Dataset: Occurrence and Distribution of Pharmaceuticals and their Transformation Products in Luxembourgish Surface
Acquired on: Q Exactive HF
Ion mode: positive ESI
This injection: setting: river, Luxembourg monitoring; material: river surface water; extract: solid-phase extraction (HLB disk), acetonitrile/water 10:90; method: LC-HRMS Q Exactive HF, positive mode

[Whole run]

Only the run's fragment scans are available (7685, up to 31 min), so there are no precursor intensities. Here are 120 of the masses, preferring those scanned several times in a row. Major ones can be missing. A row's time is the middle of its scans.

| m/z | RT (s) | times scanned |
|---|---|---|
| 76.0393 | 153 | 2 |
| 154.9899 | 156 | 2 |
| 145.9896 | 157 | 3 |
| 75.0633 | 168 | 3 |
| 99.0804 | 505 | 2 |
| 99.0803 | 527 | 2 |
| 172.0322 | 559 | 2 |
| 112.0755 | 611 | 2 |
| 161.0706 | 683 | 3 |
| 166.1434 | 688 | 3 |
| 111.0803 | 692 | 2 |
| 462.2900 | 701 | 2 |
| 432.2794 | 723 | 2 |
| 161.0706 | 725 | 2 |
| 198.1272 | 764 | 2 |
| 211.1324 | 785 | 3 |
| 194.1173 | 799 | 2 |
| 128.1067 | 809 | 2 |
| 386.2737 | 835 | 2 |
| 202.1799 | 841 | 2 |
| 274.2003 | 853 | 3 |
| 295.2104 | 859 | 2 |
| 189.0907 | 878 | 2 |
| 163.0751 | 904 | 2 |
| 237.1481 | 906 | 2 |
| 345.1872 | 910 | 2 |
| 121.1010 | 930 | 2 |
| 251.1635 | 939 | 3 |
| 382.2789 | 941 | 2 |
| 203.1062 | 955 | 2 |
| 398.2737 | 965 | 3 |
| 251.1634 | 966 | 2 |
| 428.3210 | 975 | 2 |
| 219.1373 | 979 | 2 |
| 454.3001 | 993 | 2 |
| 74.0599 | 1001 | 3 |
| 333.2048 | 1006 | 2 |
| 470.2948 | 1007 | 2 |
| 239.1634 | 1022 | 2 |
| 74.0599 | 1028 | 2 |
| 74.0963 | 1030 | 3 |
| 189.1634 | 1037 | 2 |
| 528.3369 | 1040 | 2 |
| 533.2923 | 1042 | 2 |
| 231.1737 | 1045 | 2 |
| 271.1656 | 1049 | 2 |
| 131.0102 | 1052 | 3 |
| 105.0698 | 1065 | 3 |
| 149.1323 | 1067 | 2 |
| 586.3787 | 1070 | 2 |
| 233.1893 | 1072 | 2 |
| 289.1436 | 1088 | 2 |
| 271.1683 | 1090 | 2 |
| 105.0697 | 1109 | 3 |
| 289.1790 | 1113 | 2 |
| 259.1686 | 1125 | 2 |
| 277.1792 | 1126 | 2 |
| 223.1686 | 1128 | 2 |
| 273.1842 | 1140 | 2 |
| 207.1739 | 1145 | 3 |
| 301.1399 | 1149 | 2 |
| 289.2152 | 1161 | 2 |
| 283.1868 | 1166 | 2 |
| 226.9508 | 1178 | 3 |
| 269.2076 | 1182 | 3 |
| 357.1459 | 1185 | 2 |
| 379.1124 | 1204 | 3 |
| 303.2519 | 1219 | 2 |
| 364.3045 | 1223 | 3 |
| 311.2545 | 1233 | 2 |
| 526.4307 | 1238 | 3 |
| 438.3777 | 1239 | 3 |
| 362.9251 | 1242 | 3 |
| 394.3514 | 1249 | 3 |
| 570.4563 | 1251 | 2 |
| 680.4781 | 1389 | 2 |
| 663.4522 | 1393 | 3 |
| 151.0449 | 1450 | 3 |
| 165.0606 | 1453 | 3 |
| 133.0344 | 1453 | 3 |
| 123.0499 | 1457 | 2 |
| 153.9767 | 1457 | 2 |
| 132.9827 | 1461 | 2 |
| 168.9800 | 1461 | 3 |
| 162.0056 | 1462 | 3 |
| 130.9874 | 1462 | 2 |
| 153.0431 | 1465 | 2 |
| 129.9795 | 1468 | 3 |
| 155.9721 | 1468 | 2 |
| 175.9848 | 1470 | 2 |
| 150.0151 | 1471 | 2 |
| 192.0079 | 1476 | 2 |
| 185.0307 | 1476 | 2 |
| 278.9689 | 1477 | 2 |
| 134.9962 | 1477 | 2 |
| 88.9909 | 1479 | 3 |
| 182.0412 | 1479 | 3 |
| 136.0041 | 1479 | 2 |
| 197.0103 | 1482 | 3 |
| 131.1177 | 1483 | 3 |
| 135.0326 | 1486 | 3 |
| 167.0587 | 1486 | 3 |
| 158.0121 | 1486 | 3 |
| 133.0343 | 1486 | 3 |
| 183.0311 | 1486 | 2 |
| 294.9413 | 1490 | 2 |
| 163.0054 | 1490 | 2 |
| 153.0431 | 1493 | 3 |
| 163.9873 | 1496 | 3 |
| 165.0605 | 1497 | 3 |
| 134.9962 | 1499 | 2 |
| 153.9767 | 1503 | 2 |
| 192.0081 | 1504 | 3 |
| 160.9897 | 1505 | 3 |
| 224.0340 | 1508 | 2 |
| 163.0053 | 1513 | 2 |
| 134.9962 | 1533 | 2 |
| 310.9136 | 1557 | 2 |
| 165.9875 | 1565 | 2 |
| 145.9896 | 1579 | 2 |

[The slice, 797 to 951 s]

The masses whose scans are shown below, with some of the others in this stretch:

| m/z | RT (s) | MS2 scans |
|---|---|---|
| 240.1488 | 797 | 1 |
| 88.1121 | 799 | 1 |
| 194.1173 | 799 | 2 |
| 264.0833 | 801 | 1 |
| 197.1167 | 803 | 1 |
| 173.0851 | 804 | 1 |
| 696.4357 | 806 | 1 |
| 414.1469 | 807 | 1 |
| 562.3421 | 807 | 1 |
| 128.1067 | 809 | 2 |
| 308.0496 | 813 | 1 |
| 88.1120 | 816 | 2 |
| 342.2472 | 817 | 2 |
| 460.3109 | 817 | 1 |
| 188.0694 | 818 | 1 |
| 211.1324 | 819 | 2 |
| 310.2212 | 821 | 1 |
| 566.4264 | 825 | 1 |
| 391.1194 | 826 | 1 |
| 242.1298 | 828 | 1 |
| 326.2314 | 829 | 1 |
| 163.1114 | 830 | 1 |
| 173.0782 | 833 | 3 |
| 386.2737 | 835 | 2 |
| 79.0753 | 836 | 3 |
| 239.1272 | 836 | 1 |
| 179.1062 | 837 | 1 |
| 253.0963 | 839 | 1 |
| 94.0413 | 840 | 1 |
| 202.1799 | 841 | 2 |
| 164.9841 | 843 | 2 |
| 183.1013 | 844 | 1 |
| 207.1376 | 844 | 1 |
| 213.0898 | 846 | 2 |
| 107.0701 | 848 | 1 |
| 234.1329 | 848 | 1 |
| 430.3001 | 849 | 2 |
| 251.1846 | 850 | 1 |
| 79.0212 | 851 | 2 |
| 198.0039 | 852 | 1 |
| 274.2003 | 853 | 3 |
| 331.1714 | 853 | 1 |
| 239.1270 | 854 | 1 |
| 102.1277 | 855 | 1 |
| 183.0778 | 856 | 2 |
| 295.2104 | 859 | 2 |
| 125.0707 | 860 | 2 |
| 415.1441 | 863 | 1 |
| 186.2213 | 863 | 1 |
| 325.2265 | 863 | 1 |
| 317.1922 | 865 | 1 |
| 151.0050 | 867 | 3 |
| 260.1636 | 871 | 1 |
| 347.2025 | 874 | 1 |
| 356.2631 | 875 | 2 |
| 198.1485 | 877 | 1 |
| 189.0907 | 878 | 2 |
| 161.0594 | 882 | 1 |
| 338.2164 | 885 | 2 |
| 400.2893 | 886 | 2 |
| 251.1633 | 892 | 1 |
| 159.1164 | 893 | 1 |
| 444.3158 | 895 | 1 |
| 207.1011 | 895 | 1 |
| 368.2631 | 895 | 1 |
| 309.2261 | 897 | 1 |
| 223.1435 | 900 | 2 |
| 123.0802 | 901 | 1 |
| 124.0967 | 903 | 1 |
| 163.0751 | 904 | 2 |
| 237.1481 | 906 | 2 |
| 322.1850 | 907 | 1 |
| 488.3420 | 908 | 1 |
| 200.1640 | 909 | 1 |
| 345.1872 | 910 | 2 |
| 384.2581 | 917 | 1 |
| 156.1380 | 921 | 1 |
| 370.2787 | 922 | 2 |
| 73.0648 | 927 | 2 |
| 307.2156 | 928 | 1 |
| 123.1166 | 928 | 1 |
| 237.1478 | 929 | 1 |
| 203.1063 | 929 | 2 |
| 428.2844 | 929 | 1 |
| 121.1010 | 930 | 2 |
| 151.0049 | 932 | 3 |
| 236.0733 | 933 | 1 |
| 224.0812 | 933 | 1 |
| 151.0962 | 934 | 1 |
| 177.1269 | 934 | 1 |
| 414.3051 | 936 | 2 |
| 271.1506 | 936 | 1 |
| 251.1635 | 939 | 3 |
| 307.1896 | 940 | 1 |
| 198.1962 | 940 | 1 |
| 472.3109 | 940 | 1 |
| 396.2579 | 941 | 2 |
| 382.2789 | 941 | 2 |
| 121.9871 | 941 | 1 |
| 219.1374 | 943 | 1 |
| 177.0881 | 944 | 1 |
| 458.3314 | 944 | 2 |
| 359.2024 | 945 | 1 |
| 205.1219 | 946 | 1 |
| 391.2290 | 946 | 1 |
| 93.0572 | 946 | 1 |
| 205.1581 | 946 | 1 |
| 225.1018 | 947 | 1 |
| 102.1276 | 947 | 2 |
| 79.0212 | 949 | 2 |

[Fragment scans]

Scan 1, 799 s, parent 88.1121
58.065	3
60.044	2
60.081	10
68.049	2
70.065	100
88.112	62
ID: Ion formula C5H14N+; adduct and structure open.

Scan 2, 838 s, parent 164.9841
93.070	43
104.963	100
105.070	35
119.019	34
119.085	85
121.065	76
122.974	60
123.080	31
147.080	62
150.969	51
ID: Reads as iron adduct ion (FeC3H9O4+). This scan alone may not settle the call. (p = 0.95)

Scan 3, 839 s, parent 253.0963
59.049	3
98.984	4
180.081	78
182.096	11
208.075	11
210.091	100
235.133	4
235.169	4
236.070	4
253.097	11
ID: [M+H]+ of C15H12N2O2; best candidate, uncertain: Oxcarbazepine, NC(=O)N1c2ccccc2CC(=O)c2ccccc21. (p = 0.59). Likely class: Benzazepines.
Candidates for C15H12N2O2 [M+H]+, with the chance of each:
- Oxcarbazepine, NC(=O)N1c2ccccc2CC(=O)c2ccccc21 (0.59)
- Carbamazepine-10,11-epoxide, NC(=O)N1c2ccccc2C2OC2c2ccccc21 (0.19)
- none of these (0.22)
Peak formulas, by exact mass:
- 180.081 C13H10N+ (C2H3NO2 lost)
- 182.096 C13H12N+ (C2HNO2 lost)
- 208.075 C14H10NO+ (CH3NO lost)
- 210.091 C14H12NO+ (HNCO lost)
- 236.070 C15H10NO2+ (NH3 lost)
- 253.097 precursor

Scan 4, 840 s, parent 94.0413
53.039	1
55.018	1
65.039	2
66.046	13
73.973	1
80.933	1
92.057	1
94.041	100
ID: Mass differences fit CO to 66.046. Fragments with one fitting formula: 65.039 C5H5+, 55.018 C3H3O+, 53.039 C4H5+. Formula: undetermined. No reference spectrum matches.

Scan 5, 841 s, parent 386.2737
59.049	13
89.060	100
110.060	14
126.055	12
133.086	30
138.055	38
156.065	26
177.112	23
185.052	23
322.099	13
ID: Tentative composition C17H40NO8+. (p = 0.51).
Peak formulas, by exact mass:
- 59.049 C3H7O+
- 89.060 C4H9O2+
- 133.086 C6H13O3+
- 156.065 C7H10NO3+
- 177.112 C8H17O4+

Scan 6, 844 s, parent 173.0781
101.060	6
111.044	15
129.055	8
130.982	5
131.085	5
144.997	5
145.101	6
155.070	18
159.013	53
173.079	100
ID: Tentative composition C6H14NaO4+. This spectrum alone may not be enough to confirm it.

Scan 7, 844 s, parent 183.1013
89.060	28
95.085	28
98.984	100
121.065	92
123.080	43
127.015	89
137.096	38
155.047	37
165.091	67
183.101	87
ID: Mass differences fit H2O to 165.091, CH2O2 to 137.096, C2H4O2 to 123.080. Fragments with one fitting formula: 95.085 C7H11+, 89.060 C4H9O2+. Formula: undetermined. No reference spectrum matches.

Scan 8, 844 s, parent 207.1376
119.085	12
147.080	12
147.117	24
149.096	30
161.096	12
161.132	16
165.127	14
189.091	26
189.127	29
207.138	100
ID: Likely formula C13H18O2 ([M+H]+, ion C13H19O2+). (p = 0.77).
Candidates for C13H18O2 [M+H]+, with the chance of each:
- 4-Oxo-b-ionone, CC(=O)C=CC1=C(C)C(=O)CCC1(C)C (0.07)
- CC1=CCC2(O1)C(C)=CC(=O)CC2(C)C (0.06)
- 3,5,5-trimethyl-4-[(E)-3-oxobut-1-enyl]cyclohex-3-en-1-one, CC(=O)C=CC1=C(C)CC(=O)CC1(C)C (0.05)
- none of these (0.82)
Peak formulas, by exact mass:
- 119.085 C9H11+ (C4H8O2 lost)
- 147.080 C10H11O+ (C3H8O lost)
- 147.117 C11H15+ (C2H4O2 lost)
- 149.096 C10H13O+ (C3H6O lost)
- 161.096 C11H13O+ (C2H6O lost)
- 161.132 C12H17+ (CH2O2 lost)
- 165.127 C11H17O+ (C2H2O lost)
- 189.127 C13H17O+ (H2O lost)
- 207.138 precursor

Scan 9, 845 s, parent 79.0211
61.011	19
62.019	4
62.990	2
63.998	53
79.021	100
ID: [M+H]+ of C2H6OS: Dimethyl sulfoxide, C[S+](C)[O-]. (p = 0.90).
Candidates for C2H6OS [M+H]+, with the chance of each:
- Dimethyl sulfoxide, C[S+](C)[O-] (0.90)
- none of these (0.10)
Peak formulas, by exact mass:
- 61.011 C2H5S+ (H2O lost)
- 79.021 precursor

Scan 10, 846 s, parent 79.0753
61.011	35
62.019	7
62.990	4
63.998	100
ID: Tentative composition C3H11O2+. Another ion of the same compound would help confirm this.

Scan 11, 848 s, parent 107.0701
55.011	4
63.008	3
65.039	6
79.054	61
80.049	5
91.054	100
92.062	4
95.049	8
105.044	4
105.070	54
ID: Formula: undetermined. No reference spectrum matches.

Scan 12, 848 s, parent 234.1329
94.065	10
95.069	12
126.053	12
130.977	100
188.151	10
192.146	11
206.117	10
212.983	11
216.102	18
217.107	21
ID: Ion formula C10H20NO5+; adduct and structure open. Another ion of the same compound would help confirm this.

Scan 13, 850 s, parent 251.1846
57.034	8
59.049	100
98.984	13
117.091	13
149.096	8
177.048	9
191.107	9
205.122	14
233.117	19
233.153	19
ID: [M+H]+ of C12H26O5; best candidate, uncertain: Tetrapropylene glycol, CC(O)COC(C)COC(C)COC(C)CO. (p = 0.68). Likely class: Organooxygen compounds.
Candidates for C12H26O5 [M+H]+, with the chance of each:
- Tetrapropylene glycol, CC(O)COC(C)COC(C)COC(C)CO (0.68)
- none of these (0.32)
Peak formulas, by exact mass:
- 57.034 C3H5O+
- 59.049 C3H7O+
- 117.091 C6H13O2+
- 149.096 C10H13O+

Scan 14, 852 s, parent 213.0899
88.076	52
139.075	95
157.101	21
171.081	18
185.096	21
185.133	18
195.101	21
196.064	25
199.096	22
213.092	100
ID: Tentative composition C14H13O2+. This spectrum alone may not be enough to confirm it.

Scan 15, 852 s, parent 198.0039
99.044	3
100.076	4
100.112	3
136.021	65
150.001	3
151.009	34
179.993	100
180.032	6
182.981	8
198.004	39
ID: Likely formula C8H7NOS2 ([M+H]+, ion C8H8NOS2+). (p = 0.89). Likely class: Benzothiazoles.
Candidates for C8H7NOS2 [M+H]+, with the chance of each:
- 2-methylsulfinyl-1,3-benzothiazole, CS(=O)c1nc2ccccc2s1 (in silico) (0.21)
- none of these (0.79)
Peak formulas, by exact mass:
- 136.021 C7H6NS+ (CH2OS lost)
- 179.993 C8H6NS2+ (H2O lost)
- 198.004 precursor

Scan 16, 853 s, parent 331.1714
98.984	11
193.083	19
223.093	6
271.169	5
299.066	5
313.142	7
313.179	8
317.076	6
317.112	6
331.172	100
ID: Formula: undetermined. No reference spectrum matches.

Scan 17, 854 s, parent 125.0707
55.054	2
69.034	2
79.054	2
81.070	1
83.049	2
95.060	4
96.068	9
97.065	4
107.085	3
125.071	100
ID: Likely formula C6H8N2O ([M+H]+, ion C6H9N2O+). (p = 0.84).
Candidates for C6H8N2O [M+H]+, with the chance of each:
- Cn1cnc(CC=O)c1 (0.23)
- 2-(3-methylimidazol-4-yl)acetaldehyde, Cn1cncc1CC=O (0.07)
- none of these (0.70)
Peak formulas, by exact mass:
- 55.054 C4H7+ (C2H2N2O lost)
- 69.034 C4H5O+ (C2H4N2 lost)
- 83.049 C5H7O+ (CH2N2 lost)
- 95.060 C5H7N2+ (CH2O lost)
- 125.071 precursor

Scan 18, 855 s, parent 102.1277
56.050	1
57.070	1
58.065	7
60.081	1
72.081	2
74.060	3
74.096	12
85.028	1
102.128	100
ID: Likely Triethylamine, CCN(CC)CC (C6H15N, [M+H]+). (p = 0.76). Likely class: Organonitrogen compounds.
Candidates for C6H15N [M+H]+, with the chance of each:
- Triethylamine, CCN(CC)CC (0.76)
- none of these (0.24)
Peak formulas, by exact mass:
- 57.070 C4H9+ (C2H7N lost)
- 58.065 C3H8N+ (C3H8 lost)
- 60.081 C3H10N+ (C3H6 lost)
- 72.081 C4H10N+ (C2H6 lost)
- 74.096 C4H12N+ (C2H4 lost)
- 102.128 precursor

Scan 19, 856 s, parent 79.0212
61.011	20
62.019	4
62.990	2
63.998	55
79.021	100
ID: [M+H]+ of C2H6OS: Dimethyl sulfoxide, C[S+](C)[O-]. (p = 0.90).
Candidates for C2H6OS [M+H]+, with the chance of each:
- Dimethyl sulfoxide, C[S+](C)[O-] (0.90)
- none of these (0.10)
Peak formulas, by exact mass:
- 61.011 C2H5S+ (H2O lost)
- 79.021 precursor

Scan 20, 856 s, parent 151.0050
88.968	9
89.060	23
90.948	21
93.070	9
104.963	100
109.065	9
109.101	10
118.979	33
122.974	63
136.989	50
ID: Likely inorganic or metal-containing ion. (p = 0.80)

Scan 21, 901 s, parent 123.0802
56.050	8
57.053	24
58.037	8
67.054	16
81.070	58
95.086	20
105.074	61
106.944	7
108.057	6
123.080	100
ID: Likely formula C8H10O ([M+H]+, ion C8H11O+).

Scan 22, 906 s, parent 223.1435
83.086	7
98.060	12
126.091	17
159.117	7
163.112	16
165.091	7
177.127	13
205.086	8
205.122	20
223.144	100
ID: Ion formula C12H19N2O2+; adduct and structure open. This scan alone may not settle the call. (p = 0.96).
Peak formulas, by exact mass:
- 83.086 C6H11+
- 98.060 C5H8NO+
- 126.091 C7H12NO+ (C5H7NO lost)
- 163.112 C11H15O+ (CH4N2O lost)
- 165.091 C10H13O2+ (C2H6N2 lost)
- 223.144 precursor

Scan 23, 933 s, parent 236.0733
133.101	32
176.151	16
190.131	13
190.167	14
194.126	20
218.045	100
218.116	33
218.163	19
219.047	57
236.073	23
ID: Tentative composition C12H14NO2S+. Another ion of the same compound would help confirm this.

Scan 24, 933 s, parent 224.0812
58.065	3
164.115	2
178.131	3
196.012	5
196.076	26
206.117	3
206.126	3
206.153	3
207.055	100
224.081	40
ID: Mass differences fit NH3 to 207.055. Formula candidates: C13H10N3O+, score 0.93. The first would be C13H9N3O as [M+H]+. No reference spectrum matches.

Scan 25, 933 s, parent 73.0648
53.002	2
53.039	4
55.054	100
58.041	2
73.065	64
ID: Likely formula C4H8O ([M+H]+, ion C4H9O+). (p = 0.95). Likely class: Organooxygen compounds.
Candidates for C4H8O [M+H]+, with the chance of each:
- Butanone, CCC(C)=O (0.47)
- 2-methylpropanal, CC(C)C=O (0.11)
- none of these (0.42)
Peak formulas, by exact mass:
- 55.054 C4H7+ (H2O lost)
- 73.065 precursor

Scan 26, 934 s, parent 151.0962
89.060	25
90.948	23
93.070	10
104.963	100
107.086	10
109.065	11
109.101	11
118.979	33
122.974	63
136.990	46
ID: Likely formula C6H14O4 ([M+H]+, ion C6H15O4+). Much of the strong signal is not assigned to this ion.

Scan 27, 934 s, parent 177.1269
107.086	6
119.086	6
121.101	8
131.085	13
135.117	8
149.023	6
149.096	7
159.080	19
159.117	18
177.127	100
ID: Ion formula C12H17O+; adduct and structure open. (p = 1.00).
Peak formulas, by exact mass:
- 107.086 C8H11+ (C4H6O lost)
- 119.086 C9H11+ (C3H6O lost)
- 121.101 C9H13+ (C3H4O lost)
- 131.085 C10H11+ (C2H6O lost)
- 135.117 C10H15+ (C2H2O lost)
- 149.096 C10H13O+ (C2H4 lost)
- 159.117 C12H15+ (H2O lost)
- 177.127 precursor

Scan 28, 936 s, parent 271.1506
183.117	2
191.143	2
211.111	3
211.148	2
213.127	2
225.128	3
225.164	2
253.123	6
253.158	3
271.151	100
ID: Formula: undetermined. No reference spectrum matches.

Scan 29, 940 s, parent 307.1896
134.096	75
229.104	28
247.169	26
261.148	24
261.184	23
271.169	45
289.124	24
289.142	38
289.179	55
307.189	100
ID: Ion formula C18H27O4+; adduct and structure open. This scan alone may not settle the call. (p = 0.96).
Peak formulas, by exact mass:
- 247.169 C16H23O2+ (C2H4O2 lost)
- 261.148 C16H21O3+ (C2H6O lost)
- 261.184 C17H25O2+ (CH2O2 lost)
- 271.169 C18H23O2+ (2 H2O lost)
- 289.179 C18H25O3+ (H2O lost)
- 307.189 precursor

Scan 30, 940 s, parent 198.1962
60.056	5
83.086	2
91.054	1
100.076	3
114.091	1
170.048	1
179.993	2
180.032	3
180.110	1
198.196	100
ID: Fragments with one fitting formula: 83.086 C6H11+. Formula: undetermined. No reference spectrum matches.

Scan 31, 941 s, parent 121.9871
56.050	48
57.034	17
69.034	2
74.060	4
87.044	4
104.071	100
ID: Formula: undetermined. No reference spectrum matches.

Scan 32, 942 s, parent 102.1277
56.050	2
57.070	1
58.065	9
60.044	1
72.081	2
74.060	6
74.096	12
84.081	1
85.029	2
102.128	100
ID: Likely Triethylamine, CCN(CC)CC (C6H15N, [M+H]+). (p = 0.75). Likely class: Organonitrogen compounds.
Candidates for C6H15N [M+H]+, with the chance of each:
- Triethylamine, CCN(CC)CC (0.75)
- none of these (0.25)
Peak formulas, by exact mass:
- 57.070 C4H9+ (C2H7N lost)
- 58.065 C3H8N+ (C3H8 lost)
- 72.081 C4H10N+ (C2H6 lost)
- 74.096 C4H12N+ (C2H4 lost)
- 102.128 precursor

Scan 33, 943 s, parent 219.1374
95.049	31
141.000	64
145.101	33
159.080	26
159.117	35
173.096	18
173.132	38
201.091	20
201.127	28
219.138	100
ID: Ion formula C14H19O2+; adduct and structure open. (p = 1.00).
Peak formulas, by exact mass:
- 95.049 C6H7O+
- 145.101 C11H13+ (C3H6O2 lost)
- 159.080 C11H11O+ (C3H8O lost)
- 159.117 C12H15+ (C2H4O2 lost)
- 173.096 C12H13O+ (C2H6O lost)
- 173.132 C13H17+ (CH2O2 lost)
- 201.127 C14H17O+ (H2O lost)
- 219.138 precursor

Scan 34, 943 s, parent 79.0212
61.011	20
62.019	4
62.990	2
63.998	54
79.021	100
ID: [M+H]+ of C2H6OS: Dimethyl sulfoxide, C[S+](C)[O-]. (p = 0.90).
Candidates for C2H6OS [M+H]+, with the chance of each:
- Dimethyl sulfoxide, C[S+](C)[O-] (0.90)
- none of these (0.10)
Peak formulas, by exact mass:
- 61.011 C2H5S+ (H2O lost)
- 79.021 precursor

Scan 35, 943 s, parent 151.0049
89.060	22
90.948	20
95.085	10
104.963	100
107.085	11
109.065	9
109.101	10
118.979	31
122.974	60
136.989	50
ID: Likely inorganic or metal-containing ion. (p = 0.80)

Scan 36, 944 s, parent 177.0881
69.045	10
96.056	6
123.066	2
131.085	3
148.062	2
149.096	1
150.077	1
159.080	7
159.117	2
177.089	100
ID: Tentative composition C7H9N6+. This scan alone may not settle the call. (p = 0.80).
Peak formulas, by exact mass:
- 69.045 C3H5N2+
- 96.056 C4H6N3+ (C3H3N3 lost)
- 123.066 C5H7N4+ (C2H2N2 lost)
- 148.062 C6H6N5+ (CH3N lost)
- 150.077 C6H8N5+ (HCN lost)
- 177.089 precursor

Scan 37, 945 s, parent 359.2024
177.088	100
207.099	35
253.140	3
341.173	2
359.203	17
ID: Ion formula C14H27N6O5+; adduct and structure open. (p = 0.97). Likely class: Organonitrogen compounds.
Peak formulas, by exact mass:
- 207.099 C7H15N2O5+
- 359.203 precursor

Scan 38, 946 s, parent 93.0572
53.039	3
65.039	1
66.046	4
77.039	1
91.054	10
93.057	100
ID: Mass differences fit HCN to 66.046. Fragments with one fitting formula: 77.039 C6H5+, 65.039 C5H5+, 53.039 C4H5+. Formula: undetermined. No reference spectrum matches.

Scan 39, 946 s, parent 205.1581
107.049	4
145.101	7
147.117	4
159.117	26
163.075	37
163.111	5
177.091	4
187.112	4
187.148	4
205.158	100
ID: Ion formula C14H21O+; adduct and structure open. (p = 1.00).
Peak formulas, by exact mass:
- 107.049 C7H7O+ (C7H14 lost)
- 145.101 C11H13+ (C3H8O lost)
- 147.117 C11H15+ (C3H6O lost)
- 159.117 C12H15+ (C2H6O lost)
- 163.111 C11H15O+ (C3H6 lost)
- 187.148 C14H19+ (H2O lost)
- 205.158 precursor

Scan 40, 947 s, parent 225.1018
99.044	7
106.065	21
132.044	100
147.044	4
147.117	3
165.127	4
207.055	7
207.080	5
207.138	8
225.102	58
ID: Tentative composition C14H13N2O+. This spectrum alone may not be enough to confirm it. (p = 0.59).
Peak formulas, by exact mass:
- 106.065 C7H8N+
- 132.044 C8H6NO+ (C6H7N lost)
- 225.102 precursor

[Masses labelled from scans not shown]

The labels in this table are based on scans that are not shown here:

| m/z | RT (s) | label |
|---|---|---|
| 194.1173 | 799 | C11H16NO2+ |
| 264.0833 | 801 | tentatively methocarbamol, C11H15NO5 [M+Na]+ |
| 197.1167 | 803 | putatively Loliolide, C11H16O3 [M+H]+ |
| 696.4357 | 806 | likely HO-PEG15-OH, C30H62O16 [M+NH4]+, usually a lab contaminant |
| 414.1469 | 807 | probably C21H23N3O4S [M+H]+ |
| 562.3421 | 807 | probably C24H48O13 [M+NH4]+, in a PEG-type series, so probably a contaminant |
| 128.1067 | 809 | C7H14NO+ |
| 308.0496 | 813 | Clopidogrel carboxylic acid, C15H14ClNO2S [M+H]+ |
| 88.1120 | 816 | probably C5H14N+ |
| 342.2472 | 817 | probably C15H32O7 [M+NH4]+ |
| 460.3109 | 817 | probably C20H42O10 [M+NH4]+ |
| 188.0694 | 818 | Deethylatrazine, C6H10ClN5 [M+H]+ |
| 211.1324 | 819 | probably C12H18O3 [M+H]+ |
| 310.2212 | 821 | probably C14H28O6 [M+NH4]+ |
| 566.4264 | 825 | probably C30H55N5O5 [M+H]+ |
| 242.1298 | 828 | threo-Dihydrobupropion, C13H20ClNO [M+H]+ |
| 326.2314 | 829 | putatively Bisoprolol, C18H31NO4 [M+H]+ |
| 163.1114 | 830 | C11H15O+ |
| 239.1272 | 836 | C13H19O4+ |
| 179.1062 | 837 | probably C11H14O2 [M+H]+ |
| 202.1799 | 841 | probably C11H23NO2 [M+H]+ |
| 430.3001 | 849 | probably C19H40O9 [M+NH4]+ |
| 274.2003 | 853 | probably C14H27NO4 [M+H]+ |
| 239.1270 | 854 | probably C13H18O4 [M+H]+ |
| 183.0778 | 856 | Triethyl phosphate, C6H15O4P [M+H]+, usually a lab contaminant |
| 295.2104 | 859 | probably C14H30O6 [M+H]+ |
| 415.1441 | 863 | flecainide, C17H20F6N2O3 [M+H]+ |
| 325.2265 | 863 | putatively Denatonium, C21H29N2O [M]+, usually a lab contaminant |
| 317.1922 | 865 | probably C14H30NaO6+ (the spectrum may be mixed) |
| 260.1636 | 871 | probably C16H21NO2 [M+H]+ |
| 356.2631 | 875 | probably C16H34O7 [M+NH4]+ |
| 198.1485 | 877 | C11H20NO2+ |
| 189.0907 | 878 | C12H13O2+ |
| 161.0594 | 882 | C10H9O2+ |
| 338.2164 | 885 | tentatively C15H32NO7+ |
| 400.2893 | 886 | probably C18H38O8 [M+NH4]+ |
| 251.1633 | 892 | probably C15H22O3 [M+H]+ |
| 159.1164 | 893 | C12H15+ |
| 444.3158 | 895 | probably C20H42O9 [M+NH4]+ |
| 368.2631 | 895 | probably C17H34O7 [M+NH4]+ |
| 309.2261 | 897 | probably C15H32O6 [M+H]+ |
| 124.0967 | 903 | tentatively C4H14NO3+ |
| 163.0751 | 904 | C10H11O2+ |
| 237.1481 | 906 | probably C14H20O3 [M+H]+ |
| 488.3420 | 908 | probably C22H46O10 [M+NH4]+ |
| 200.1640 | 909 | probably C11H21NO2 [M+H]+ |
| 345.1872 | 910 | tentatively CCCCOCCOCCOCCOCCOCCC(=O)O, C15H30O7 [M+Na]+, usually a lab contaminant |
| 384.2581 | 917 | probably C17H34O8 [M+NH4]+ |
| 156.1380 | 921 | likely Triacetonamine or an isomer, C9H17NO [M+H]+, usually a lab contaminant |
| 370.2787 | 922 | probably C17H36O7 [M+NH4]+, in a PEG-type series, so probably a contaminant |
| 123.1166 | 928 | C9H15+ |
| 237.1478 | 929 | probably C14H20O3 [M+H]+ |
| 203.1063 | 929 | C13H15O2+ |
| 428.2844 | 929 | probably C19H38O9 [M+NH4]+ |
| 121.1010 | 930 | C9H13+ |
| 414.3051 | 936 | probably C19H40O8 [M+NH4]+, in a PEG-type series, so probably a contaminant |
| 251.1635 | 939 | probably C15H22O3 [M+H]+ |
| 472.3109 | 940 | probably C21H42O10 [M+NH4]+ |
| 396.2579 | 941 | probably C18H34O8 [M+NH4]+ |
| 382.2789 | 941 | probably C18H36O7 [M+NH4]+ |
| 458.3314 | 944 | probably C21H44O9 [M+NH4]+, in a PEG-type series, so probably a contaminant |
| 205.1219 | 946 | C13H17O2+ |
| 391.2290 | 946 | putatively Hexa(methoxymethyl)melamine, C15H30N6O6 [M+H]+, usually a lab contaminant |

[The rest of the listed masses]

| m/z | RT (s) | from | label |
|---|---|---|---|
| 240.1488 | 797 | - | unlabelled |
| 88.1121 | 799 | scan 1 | probably C5H14N+ |
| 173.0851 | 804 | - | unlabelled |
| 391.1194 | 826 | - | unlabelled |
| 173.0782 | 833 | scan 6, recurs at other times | tentatively C6H14NaO4+ (perhaps background, or a peak's tail) |
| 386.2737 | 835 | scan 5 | tentatively C17H40NO8+ |
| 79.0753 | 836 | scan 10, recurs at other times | tentatively C3H11O2+ (perhaps background, or a peak's tail) |
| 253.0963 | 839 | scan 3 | tentatively Oxcarbazepine, C15H12N2O2 [M+H]+ |
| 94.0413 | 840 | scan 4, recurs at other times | unlabelled (perhaps background, or a peak's tail) |
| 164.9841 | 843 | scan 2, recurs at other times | probably an iron adduct ion (perhaps background, or a peak's tail) |
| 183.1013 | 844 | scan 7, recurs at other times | unlabelled (perhaps background, or a peak's tail) |
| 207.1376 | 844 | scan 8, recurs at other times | probably C13H18O2 [M+H]+ (perhaps background, or a peak's tail) |
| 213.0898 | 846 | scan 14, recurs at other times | tentatively C14H13O2+ (perhaps background, or a peak's tail) |
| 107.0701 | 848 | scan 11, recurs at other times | unlabelled (perhaps background, or a peak's tail) |
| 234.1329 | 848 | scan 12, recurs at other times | probably C10H20NO5+ (perhaps background, or a peak's tail) |
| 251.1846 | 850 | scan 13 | tentatively Tetrapropylene glycol, C12H26O5 [M+H]+, usually a lab contaminant |
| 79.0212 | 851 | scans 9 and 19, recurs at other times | Dimethyl sulfoxide, C2H6OS [M+H]+, usually a lab contaminant (perhaps background, or a peak's tail) |
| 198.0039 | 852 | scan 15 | probably C8H7NOS2 [M+H]+ |
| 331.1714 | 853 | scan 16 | unlabelled |
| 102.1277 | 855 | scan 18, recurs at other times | likely Triethylamine, C6H15N [M+H]+, usually a lab contaminant (perhaps background, or a peak's tail) |
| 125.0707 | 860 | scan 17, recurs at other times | probably C6H8N2O [M+H]+ (perhaps background, or a peak's tail) |
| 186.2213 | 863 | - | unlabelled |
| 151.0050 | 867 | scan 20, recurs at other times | probably an inorganic or metal-containing ion (perhaps background, or a peak's tail) |
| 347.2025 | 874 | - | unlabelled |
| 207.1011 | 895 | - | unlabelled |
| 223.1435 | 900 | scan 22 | probably C12H19N2O2+ |
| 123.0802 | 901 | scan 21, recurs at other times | probably C8H10O [M+H]+ (perhaps background, or a peak's tail) |
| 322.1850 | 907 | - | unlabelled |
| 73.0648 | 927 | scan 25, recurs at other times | probably C4H8O [M+H]+ (perhaps background, or a peak's tail) |
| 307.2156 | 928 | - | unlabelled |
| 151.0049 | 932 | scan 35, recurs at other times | probably an inorganic or metal-containing ion (perhaps background, or a peak's tail) |
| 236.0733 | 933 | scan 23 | tentatively C12H14NO2S+ |
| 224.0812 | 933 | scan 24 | unlabelled |
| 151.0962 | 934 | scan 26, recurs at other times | probably C6H14O4 [M+H]+ (the spectrum may be mixed) (perhaps background, or a peak's tail) |
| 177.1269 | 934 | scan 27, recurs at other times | C12H17O+ (perhaps background, or a peak's tail) |
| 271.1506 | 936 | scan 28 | unlabelled |
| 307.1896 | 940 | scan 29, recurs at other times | probably C18H27O4+ (perhaps background, or a peak's tail) |
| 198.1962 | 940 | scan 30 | unlabelled |
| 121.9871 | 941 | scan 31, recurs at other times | unlabelled (perhaps background, or a peak's tail) |
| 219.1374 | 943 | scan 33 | C14H19O2+ |
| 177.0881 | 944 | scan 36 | tentatively C7H9N6+ |
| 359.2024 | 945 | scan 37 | C14H27N6O5+ |
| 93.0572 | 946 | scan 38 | unlabelled |
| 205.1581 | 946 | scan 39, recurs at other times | C14H21O+ (perhaps background, or a peak's tail) |
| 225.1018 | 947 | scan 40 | tentatively C14H13N2O+ |
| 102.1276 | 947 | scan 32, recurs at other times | likely Triethylamine, C6H15N [M+H]+, usually a lab contaminant (perhaps background, or a peak's tail) |
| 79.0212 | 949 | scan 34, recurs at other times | Dimethyl sulfoxide, C2H6OS [M+H]+, usually a lab contaminant (perhaps background, or a peak's tail) |